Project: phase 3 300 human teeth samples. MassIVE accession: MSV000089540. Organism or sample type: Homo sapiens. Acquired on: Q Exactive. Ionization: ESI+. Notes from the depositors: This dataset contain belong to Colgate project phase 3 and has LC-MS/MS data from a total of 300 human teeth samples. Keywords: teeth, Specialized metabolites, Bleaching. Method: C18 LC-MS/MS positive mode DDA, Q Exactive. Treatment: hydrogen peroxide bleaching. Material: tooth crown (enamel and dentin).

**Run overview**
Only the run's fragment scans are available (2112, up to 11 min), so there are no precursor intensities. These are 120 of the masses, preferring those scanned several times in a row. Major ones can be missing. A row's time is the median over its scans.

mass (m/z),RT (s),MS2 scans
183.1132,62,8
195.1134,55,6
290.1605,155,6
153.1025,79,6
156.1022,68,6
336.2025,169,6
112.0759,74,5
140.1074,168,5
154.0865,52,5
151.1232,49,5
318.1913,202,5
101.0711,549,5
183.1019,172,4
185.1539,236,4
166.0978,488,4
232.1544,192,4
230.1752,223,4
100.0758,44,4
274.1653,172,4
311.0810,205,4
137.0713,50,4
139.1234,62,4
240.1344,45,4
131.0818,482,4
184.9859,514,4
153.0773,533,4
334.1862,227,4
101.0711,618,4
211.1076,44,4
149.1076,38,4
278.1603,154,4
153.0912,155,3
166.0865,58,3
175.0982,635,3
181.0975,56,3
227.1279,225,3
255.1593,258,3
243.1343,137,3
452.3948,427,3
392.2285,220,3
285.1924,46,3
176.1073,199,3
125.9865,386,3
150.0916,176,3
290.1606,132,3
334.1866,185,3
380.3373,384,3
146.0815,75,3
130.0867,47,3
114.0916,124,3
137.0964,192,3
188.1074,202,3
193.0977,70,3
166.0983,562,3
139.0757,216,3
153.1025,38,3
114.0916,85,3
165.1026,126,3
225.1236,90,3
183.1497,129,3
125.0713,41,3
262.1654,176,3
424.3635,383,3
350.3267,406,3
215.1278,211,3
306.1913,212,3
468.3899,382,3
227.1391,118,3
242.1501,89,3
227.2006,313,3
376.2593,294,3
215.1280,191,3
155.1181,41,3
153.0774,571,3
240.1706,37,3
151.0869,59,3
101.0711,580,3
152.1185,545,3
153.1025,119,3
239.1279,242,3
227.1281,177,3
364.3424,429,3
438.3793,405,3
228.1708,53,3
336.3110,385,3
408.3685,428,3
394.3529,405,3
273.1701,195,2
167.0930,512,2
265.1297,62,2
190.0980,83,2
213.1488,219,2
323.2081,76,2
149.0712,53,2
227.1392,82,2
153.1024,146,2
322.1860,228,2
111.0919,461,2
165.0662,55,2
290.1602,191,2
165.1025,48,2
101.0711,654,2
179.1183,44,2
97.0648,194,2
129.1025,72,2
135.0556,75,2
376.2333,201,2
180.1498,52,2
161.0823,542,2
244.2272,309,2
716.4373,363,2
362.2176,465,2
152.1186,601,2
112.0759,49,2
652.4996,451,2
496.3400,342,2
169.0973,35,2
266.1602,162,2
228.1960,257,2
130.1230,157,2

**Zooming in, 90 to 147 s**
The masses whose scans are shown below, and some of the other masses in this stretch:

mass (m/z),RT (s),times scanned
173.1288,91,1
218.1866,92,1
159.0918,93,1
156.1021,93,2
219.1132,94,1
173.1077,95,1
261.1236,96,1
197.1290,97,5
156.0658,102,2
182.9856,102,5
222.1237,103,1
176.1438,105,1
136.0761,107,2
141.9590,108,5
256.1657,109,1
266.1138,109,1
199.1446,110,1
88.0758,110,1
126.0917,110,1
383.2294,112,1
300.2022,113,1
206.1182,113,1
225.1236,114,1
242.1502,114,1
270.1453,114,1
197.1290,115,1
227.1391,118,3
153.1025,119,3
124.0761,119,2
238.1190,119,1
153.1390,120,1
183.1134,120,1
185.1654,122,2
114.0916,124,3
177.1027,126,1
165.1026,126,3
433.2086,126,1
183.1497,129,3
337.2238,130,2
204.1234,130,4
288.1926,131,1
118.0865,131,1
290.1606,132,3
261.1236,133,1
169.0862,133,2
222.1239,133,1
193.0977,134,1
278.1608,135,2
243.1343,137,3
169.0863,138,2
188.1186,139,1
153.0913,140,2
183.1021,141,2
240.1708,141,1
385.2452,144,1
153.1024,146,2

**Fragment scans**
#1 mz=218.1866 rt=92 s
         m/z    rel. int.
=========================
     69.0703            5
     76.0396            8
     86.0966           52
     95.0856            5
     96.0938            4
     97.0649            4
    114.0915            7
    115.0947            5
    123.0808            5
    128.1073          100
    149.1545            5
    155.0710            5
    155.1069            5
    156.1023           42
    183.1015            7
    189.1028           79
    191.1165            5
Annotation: Tentative composition C10H24N3O2+. Confidence 0.71.
Fragment ions: 69.0703 C5H9+; 76.0396 C2H6NO2+; 86.0966 C5H12N+; 95.0856 C7H11+; 97.0649 C6H9O+; 114.0915 C6H12NO+; 128.1073 C7H14NO+

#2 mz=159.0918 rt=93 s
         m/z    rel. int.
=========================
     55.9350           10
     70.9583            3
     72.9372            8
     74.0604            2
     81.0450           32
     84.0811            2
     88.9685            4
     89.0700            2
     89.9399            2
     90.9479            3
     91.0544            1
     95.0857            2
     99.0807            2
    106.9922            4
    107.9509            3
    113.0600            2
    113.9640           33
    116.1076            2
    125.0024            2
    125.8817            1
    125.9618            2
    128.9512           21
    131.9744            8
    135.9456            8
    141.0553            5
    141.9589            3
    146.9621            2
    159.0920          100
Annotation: C10H11N2+; most likely C10H10N2 as [M+H]+. No structure assigned.

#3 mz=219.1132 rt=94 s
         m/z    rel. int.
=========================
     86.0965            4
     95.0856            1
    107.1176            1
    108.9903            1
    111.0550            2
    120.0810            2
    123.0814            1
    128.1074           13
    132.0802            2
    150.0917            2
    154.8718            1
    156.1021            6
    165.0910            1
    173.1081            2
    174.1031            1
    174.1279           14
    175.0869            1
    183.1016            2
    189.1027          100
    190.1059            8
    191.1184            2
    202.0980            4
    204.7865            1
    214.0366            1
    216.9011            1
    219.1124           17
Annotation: C12H15N2O2+; most likely C12H14N2O2 as [M+H]+. No structure assigned. Confidence 0.78.
Fragment ions: 189.1027 C11H13N2O+; 219.1124 precursor

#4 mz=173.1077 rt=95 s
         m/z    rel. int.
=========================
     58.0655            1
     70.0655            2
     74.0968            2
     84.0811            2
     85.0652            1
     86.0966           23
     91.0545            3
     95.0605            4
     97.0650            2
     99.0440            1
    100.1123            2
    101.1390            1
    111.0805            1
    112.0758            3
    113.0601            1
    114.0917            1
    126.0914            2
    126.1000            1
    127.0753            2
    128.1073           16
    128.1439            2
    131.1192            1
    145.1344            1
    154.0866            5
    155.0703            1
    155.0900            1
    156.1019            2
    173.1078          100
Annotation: Tentative composition C11H13N2+.

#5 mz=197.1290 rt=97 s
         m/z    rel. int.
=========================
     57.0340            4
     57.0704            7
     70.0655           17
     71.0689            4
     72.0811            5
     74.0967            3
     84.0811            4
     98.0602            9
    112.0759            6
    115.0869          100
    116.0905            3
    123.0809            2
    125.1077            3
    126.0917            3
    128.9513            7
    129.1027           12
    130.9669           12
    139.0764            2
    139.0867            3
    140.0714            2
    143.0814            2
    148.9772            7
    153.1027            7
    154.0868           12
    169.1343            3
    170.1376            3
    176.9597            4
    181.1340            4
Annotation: Tentative composition C10H17N2O2+. Confidence 0.76.
Fragment ions: 57.0340 C3H5O+; 57.0704 C4H9+; 70.0655 C4H8N+; 72.0811 C4H10N+; 98.0602 C5H8NO+; 112.0759 C6H10NO+; 115.0869 C5H11N2O+; 129.1027 C6H13N2O+; 153.1027 C8H13N2O+; 154.0868 C8H12NO2+

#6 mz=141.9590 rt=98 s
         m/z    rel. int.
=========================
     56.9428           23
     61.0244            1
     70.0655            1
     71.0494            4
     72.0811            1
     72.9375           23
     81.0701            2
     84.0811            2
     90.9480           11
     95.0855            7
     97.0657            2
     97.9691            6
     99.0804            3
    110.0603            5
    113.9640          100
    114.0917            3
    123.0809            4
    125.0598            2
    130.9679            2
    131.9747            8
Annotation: Likely iron adduct ion: FeC3H4NO2+. Confidence 0.97.

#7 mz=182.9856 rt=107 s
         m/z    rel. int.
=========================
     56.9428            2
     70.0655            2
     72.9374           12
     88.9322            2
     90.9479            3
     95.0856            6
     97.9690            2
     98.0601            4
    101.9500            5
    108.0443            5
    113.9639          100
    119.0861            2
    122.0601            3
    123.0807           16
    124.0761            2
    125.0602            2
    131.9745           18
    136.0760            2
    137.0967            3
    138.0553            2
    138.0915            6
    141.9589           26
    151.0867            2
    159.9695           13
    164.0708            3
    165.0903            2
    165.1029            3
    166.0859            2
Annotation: Likely iron adduct ion: FeC5H7N2O2+. Confidence 0.70.

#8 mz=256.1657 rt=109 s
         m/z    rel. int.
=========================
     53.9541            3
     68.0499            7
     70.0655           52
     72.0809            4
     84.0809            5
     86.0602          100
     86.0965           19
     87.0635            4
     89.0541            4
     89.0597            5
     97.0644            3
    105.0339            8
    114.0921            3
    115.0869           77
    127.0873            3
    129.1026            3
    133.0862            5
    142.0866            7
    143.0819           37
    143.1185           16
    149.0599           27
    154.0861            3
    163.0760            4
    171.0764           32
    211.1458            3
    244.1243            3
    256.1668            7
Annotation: Tentative composition C12H22N3O3+. Confidence 0.82. Likely class: Carboxylic acids and derivatives.
Fragment ions: 68.0499 C4H6N+; 70.0655 C4H8N+; 84.0809 C5H10N+; 86.0602 C4H8NO+; 86.0965 C5H12N+; 105.0339 C7H5O+; 115.0869 C5H11N2O+; 142.0866 C7H12NO2+; 143.0819 C6H11N2O2+; 143.1185 C7H15N2O+; 149.0599 C9H9O2+; 171.0764 C7H11N2O3+; 256.1668 precursor

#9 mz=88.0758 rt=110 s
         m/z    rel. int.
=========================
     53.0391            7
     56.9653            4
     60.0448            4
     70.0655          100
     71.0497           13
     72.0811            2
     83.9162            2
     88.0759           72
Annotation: C4H10NO+; most likely C4H9NO as [M+H]+. No structure assigned. This scan alone may not settle the call. Confidence 0.89.
Structure candidates for C4H9NO [M+H]+, most likely first: 3-iminobutan-2-ol, CC(=N)C(C)O, p=12%; 4-iminobutan-2-ol, CC(O)CC=N, p=7%; 4-iminobutan-1-ol, N=CCCCO, p=5%; other, p=76%
Fragment ions: 53.0391 C4H5+; 70.0655 C4H8N+; 71.0497 C4H7O+; 88.0759 precursor

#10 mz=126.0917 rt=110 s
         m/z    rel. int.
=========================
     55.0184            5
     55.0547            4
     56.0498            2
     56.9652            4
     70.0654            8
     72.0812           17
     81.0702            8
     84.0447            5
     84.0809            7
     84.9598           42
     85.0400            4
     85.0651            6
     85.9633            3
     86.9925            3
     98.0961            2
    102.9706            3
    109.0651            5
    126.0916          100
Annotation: The ion is C7H12NO+. This scan alone may not settle the call. Confidence 0.91.
Fragment ions: 55.0184 C3H3O+; 55.0547 C4H7+; 56.0498 C3H6N+; 70.0654 C4H8N+; 72.0812 C4H10N+; 81.0702 C6H9+; 84.0447 C4H6NO+; 84.0809 C5H10N+; 85.0651 C5H9O+; 98.0961 C6H12N+; 109.0651 C7H9O+; 126.0916 precursor

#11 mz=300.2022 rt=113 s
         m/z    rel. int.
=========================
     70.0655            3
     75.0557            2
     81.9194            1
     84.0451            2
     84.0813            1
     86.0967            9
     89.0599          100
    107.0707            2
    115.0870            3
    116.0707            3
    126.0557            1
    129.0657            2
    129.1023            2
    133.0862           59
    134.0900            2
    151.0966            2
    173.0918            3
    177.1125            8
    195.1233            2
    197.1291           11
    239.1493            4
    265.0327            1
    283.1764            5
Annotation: [M+NH4]+ of C12H26O7, probably Hexaethylene glycol, OCCOCCOCCOCCOCCOCCO. Confidence 0.71.
Structure candidates for C12H26O7 [M+NH4]+, most likely first: Hexaethylene glycol, OCCOCCOCCOCCOCCOCCO, p=71%; other, p=29%
Fragment ions: 89.0599 C4H9O2+ (*CCOCCO); 133.0862 C6H13O3+ (*CCOCCOCCO); 239.1493 C10H23O6+ (*OCCOCCOCCOCCOCCO); 283.1764 C12H27O7+

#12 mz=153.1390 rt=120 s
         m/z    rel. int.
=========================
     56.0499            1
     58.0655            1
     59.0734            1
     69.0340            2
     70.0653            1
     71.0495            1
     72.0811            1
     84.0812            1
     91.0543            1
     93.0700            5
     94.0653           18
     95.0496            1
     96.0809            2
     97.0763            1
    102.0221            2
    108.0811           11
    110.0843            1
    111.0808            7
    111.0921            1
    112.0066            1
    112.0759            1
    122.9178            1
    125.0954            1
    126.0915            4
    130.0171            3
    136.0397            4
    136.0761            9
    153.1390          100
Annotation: The ion is C9H17N2+. Confidence 0.91.
Fragment ions: 56.0499 C3H6N+; 58.0655 C3H8N+; 70.0653 C4H8N+; 72.0811 C4H10N+; 84.0812 C5H10N+; 93.0700 C7H9+; 94.0653 C6H8N+; 96.0809 C6H10N+; 97.0763 C5H9N2+; 108.0811 C7H10N+; 111.0921 C6H11N2+; 153.1390 precursor

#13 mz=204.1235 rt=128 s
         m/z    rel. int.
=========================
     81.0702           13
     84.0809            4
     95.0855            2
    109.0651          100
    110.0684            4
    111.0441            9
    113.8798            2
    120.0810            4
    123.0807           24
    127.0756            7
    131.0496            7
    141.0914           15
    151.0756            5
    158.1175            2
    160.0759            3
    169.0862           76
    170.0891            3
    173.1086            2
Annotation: The ion is C9H18NO4+. Confidence 1.00. Likely class: Lactones.
Fragment ions: 81.0702 C6H9+; 109.0651 C7H9O+; 111.0441 C6H7O2+; 123.0807 C8H11O+; 127.0756 C7H11O2+; 141.0914 C8H13O2+; 151.0756 C9H11O2+; 169.0862 C9H13O3+

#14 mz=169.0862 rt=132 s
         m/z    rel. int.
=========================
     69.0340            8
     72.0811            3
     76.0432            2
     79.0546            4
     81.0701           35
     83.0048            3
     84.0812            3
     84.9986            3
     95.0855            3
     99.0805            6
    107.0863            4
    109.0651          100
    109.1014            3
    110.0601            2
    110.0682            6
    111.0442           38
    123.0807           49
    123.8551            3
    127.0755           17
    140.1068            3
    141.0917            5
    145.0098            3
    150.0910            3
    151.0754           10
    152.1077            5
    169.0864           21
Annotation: The ion is C9H13O3+. Confidence 1.00.
Fragment ions: 69.0340 C4H5O+; 81.0701 C6H9+; 99.0805 C6H11O+; 107.0863 C8H11+; 109.0651 C7H9O+; 111.0442 C6H7O2+; 123.0807 C8H11O+; 127.0755 C7H11O2+; 141.0917 C8H13O2+; 151.0754 C9H11O2+; 169.0864 precursor

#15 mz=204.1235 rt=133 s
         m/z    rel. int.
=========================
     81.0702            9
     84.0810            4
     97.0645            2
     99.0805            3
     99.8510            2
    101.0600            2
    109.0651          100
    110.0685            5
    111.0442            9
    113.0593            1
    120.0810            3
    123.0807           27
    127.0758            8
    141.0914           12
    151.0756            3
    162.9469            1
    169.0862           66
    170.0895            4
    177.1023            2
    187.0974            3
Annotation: C9H18NO4+; most likely C9H14O4 as [M+NH4]+. No structure assigned. Confidence 0.98. Likely class: Lactones.
Structure candidates for C9H14O4 [M+NH4]+, most likely first: 3-(2,2-dimethyl-5-oxooxolan-3-yl)propanoic acid, CC1(C)OC(=O)CC1CCC(=O)O, p=6%; 3-hydroxy-5,5-dimethyl-3-(2-oxopropyl)oxolan-2-one, CC(=O)CC1(O)CC(C)(C)OC1=O, p=4%; other, p=90%
Fragment ions: 81.0702 C6H9+; 109.0651 C7H9O+; 111.0442 C6H7O2+; 123.0807 C8H11O+; 127.0758 C7H11O2+; 141.0914 C8H13O2+; 169.0862 C9H13O3+

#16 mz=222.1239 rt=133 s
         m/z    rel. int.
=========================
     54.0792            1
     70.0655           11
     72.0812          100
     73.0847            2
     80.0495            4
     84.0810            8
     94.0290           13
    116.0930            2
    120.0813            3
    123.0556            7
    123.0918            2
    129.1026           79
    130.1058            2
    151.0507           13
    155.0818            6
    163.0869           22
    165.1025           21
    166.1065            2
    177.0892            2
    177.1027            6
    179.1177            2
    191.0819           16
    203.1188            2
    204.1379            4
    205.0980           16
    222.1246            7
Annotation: C11H16N3O2+; most likely C11H15N3O2 as [M+H]+. No structure assigned. Confidence 0.79. Likely class: Carboxylic acids and derivatives.
Fragment ions: 70.0655 C4H8N+; 72.0812 C4H10N+; 84.0810 C5H10N+; 94.0290 C5H4NO+; 123.0556 C6H7N2O+; 129.1026 C6H13N2O+; 151.0507 C7H7N2O2+; 155.0818 C7H11N2O2+; 163.0869 C9H11N2O+; 165.1025 C9H13N2O+; 177.1027 C10H13N2O+; 191.0819 C10H11N2O2+; 205.0980 C11H13N2O2+; 222.1246 precursor

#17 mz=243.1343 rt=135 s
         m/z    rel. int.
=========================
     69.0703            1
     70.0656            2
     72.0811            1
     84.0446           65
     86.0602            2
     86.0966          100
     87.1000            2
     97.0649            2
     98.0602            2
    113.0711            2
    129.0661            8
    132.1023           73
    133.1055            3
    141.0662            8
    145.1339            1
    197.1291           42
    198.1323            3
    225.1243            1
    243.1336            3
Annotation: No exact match. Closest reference: Pyroglutamylvaline, CC(C)C(NC(=O)C1CCC(=O)N1)C(=O)O ([M+H]+ 229.1183), shifted by +14.0157 (+CH2). Formula C11H18N2O4, [M+H]+. Probably one more CH2 (methylated form or homolog); the site is not known. Treat the relationship as a lead only.
Fragment ions: 69.0703 C5H9+; 70.0656 C4H8N+; 72.0811 C4H10N+; 84.0446 C4H6NO+; 86.0966 C5H12N+; 98.0602 C5H8NO+; 129.0661 C5H9N2O2+; 132.1023 C6H14NO2+; 197.1291 C10H17N2O2+; 225.1243 C11H17N2O3+; 243.1336 precursor

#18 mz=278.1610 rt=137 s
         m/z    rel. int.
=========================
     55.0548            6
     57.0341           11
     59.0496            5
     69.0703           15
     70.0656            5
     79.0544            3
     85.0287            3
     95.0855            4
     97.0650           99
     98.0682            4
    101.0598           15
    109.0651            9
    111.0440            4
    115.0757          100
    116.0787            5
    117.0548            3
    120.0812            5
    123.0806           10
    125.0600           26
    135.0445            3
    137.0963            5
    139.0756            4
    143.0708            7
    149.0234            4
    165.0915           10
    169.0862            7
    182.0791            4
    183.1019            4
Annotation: C12H24NO6+; most likely C12H20O6 as [M+NH4]+. No structure assigned. Confidence 0.91.
Fragment ions: 55.0548 C4H7+; 57.0341 C3H5O+; 59.0496 C3H7O+; 69.0703 C5H9+; 95.0855 C7H11+; 97.0650 C6H9O+; 101.0598 C5H9O2+; 109.0651 C7H9O+; 111.0440 C6H7O2+; 115.0757 C6H11O2+; 123.0806 C8H11O+; 125.0600 C7H9O2+; 137.0963 C9H13O+; 143.0708 C7H11O3+; 165.0915 C10H13O2+; 169.0862 C9H13O3+

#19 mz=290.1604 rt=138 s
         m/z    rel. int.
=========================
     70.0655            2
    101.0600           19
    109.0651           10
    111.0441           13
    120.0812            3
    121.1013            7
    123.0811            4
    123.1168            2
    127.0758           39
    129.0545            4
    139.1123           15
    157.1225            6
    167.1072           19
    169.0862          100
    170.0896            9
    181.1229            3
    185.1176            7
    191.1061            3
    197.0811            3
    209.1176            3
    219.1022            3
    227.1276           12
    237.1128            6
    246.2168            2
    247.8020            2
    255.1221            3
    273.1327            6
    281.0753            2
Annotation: The ion is C13H24NO6+. Confidence 0.99.
Fragment ions: 101.0600 C5H9O2+; 109.0651 C7H9O+; 111.0441 C6H7O2+; 121.1013 C9H13+; 123.0811 C8H11O+; 127.0758 C7H11O2+; 129.0545 C6H9O3+; 139.1123 C9H15O+; 157.1225 C9H17O2+; 167.1072 C10H15O2+; 169.0862 C9H13O3+; 185.1176 C10H17O3+; 227.1276 C12H19O4+; 237.1128 C13H17O4+

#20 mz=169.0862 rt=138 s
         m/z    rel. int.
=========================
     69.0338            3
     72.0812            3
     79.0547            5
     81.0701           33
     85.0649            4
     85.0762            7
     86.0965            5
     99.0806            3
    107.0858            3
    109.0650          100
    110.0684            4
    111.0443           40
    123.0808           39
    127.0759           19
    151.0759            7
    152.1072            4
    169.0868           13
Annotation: The ion is C9H13O3+. Confidence 1.00.
Fragment ions: 79.0547 C6H7+; 81.0701 C6H9+; 85.0649 C5H9O+; 109.0650 C7H9O+; 111.0443 C6H7O2+; 123.0808 C8H11O+; 127.0759 C7H11O2+; 151.0759 C9H11O2+; 169.0868 precursor

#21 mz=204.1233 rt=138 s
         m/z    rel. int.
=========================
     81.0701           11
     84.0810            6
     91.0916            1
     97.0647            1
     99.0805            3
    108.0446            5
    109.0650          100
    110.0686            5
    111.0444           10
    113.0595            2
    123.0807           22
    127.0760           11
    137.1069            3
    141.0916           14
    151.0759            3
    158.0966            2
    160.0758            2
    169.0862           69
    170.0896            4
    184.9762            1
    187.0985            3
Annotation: The ion is C9H18NO4+. Confidence 1.00. Likely class: Lactones.
Fragment ions: 81.0701 C6H9+; 109.0650 C7H9O+; 111.0444 C6H7O2+; 123.0807 C8H11O+; 127.0760 C7H11O2+; 141.0916 C8H13O2+; 169.0862 C9H13O3+

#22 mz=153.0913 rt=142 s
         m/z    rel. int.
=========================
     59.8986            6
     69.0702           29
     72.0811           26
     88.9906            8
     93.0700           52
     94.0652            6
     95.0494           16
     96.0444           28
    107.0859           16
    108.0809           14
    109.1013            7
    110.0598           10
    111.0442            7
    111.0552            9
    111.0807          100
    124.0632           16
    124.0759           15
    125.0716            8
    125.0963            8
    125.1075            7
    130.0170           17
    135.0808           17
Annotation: The ion is C9H13O2+. Confidence 0.99.
Fragment ions: 69.0702 C5H9+; 93.0700 C7H9+; 95.0494 C6H7O+; 107.0859 C8H11+; 109.1013 C8H13+; 111.0442 C6H7O2+; 111.0807 C7H11O+; 125.0963 C8H13O+; 135.0808 C9H11O+

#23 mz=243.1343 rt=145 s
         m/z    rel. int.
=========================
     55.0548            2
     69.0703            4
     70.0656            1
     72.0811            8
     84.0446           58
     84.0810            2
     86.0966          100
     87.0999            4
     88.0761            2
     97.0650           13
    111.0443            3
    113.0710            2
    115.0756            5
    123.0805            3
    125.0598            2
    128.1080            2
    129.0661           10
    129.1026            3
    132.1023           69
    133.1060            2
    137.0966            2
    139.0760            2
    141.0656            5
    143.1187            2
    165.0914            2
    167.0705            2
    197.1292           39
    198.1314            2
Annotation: C11H19N2O4+; most likely C11H18N2O4 as [M+H]+. No structure assigned. Confidence 0.89. Likely class: Carboxylic acids and derivatives.
Structure candidates for C11H18N2O4 [M+H]+, most likely first: Pyroglutamylleucine, CC(C)CC(NC(=O)C1CCC(=O)N1)C(=O)O, p=13%; CC(C)CC1NC(=O)C(CCC(=O)O)NC1=O, p=3%; other, p=84%
Fragment ions: 72.0811 C4H10N+; 84.0446 C4H6NO+; 86.0966 C5H12N+; 97.0650 C6H9O+; 115.0756 C6H11O2+; 129.0661 C5H9N2O2+; 132.1023 C6H14NO2+; 141.0656 C6H9N2O2+; 197.1292 C10H17N2O2+

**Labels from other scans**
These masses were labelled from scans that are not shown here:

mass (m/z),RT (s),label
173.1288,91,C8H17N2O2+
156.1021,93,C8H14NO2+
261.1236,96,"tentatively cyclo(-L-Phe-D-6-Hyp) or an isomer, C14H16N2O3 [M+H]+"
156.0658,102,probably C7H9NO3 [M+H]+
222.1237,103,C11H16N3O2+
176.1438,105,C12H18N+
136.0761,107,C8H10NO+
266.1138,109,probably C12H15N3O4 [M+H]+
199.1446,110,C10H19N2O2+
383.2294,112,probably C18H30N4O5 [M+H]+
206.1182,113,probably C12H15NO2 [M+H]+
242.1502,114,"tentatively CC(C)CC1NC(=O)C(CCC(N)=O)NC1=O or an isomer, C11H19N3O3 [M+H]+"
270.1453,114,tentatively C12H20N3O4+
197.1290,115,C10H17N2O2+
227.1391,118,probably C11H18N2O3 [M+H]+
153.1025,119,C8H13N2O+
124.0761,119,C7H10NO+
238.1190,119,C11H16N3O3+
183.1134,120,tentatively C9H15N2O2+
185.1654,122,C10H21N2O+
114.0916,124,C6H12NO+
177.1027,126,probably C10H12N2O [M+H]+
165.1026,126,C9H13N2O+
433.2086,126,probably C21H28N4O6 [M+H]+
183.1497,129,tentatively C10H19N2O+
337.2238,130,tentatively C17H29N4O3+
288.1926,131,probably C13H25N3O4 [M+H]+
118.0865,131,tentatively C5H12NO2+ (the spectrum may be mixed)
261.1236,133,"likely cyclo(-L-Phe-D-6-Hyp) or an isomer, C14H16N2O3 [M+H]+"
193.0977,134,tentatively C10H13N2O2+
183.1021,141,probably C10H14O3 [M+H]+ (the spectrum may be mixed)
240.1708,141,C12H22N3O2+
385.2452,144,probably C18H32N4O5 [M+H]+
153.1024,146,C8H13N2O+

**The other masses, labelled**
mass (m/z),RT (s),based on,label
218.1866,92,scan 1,tentatively C10H24N3O2+
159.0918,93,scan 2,probably C10H10N2 [M+H]+
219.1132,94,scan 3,probably C12H14N2O2 [M+H]+
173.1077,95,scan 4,tentatively C11H13N2+
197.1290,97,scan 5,tentatively C10H17N2O2+
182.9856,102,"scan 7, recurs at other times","probably an iron adduct ion (perhaps background, or a peak's tail)"
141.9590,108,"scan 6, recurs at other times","probably an iron adduct ion (perhaps background, or a peak's tail)"
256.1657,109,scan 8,tentatively C12H22N3O3+
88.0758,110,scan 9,probably C4H9NO [M+H]+
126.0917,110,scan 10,probably C7H12NO+
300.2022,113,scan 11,"likely Hexaethylene glycol, C12H26O7 [M+NH4]+, usually a lab contaminant"
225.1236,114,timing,probably [M+H-NH3]+ of the molecule that gives 242.1502 (tentatively CC(C)CC1NC(=O)C(CCC(N)=O)NC1=O or an isomer)
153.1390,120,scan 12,C9H17N2+
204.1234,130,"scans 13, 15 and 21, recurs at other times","probably C9H14O4 [M+NH4]+ (perhaps background, or a peak's tail)"
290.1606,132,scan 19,C13H24NO6+
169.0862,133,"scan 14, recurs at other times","C9H13O3+ (perhaps background, or a peak's tail)"
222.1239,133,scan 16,probably C11H15N3O2 [M+H]+
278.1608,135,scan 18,probably C12H20O6 [M+NH4]+
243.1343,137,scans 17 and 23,probably C11H18N2O4 [M+H]+
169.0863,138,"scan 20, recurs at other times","C9H13O3+ (perhaps background, or a peak's tail)"
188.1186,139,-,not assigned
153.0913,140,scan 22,C9H13O2+

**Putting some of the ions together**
- At 114 s, 2 masses probably come from one molecule, tentatively CC(C)CC1NC(=O)C(CCC(N)=O)NC1=O or an isomer (C11H19N3O3): 242.1502 [M+H]+ and 225.1236 [M+H-NH3]+.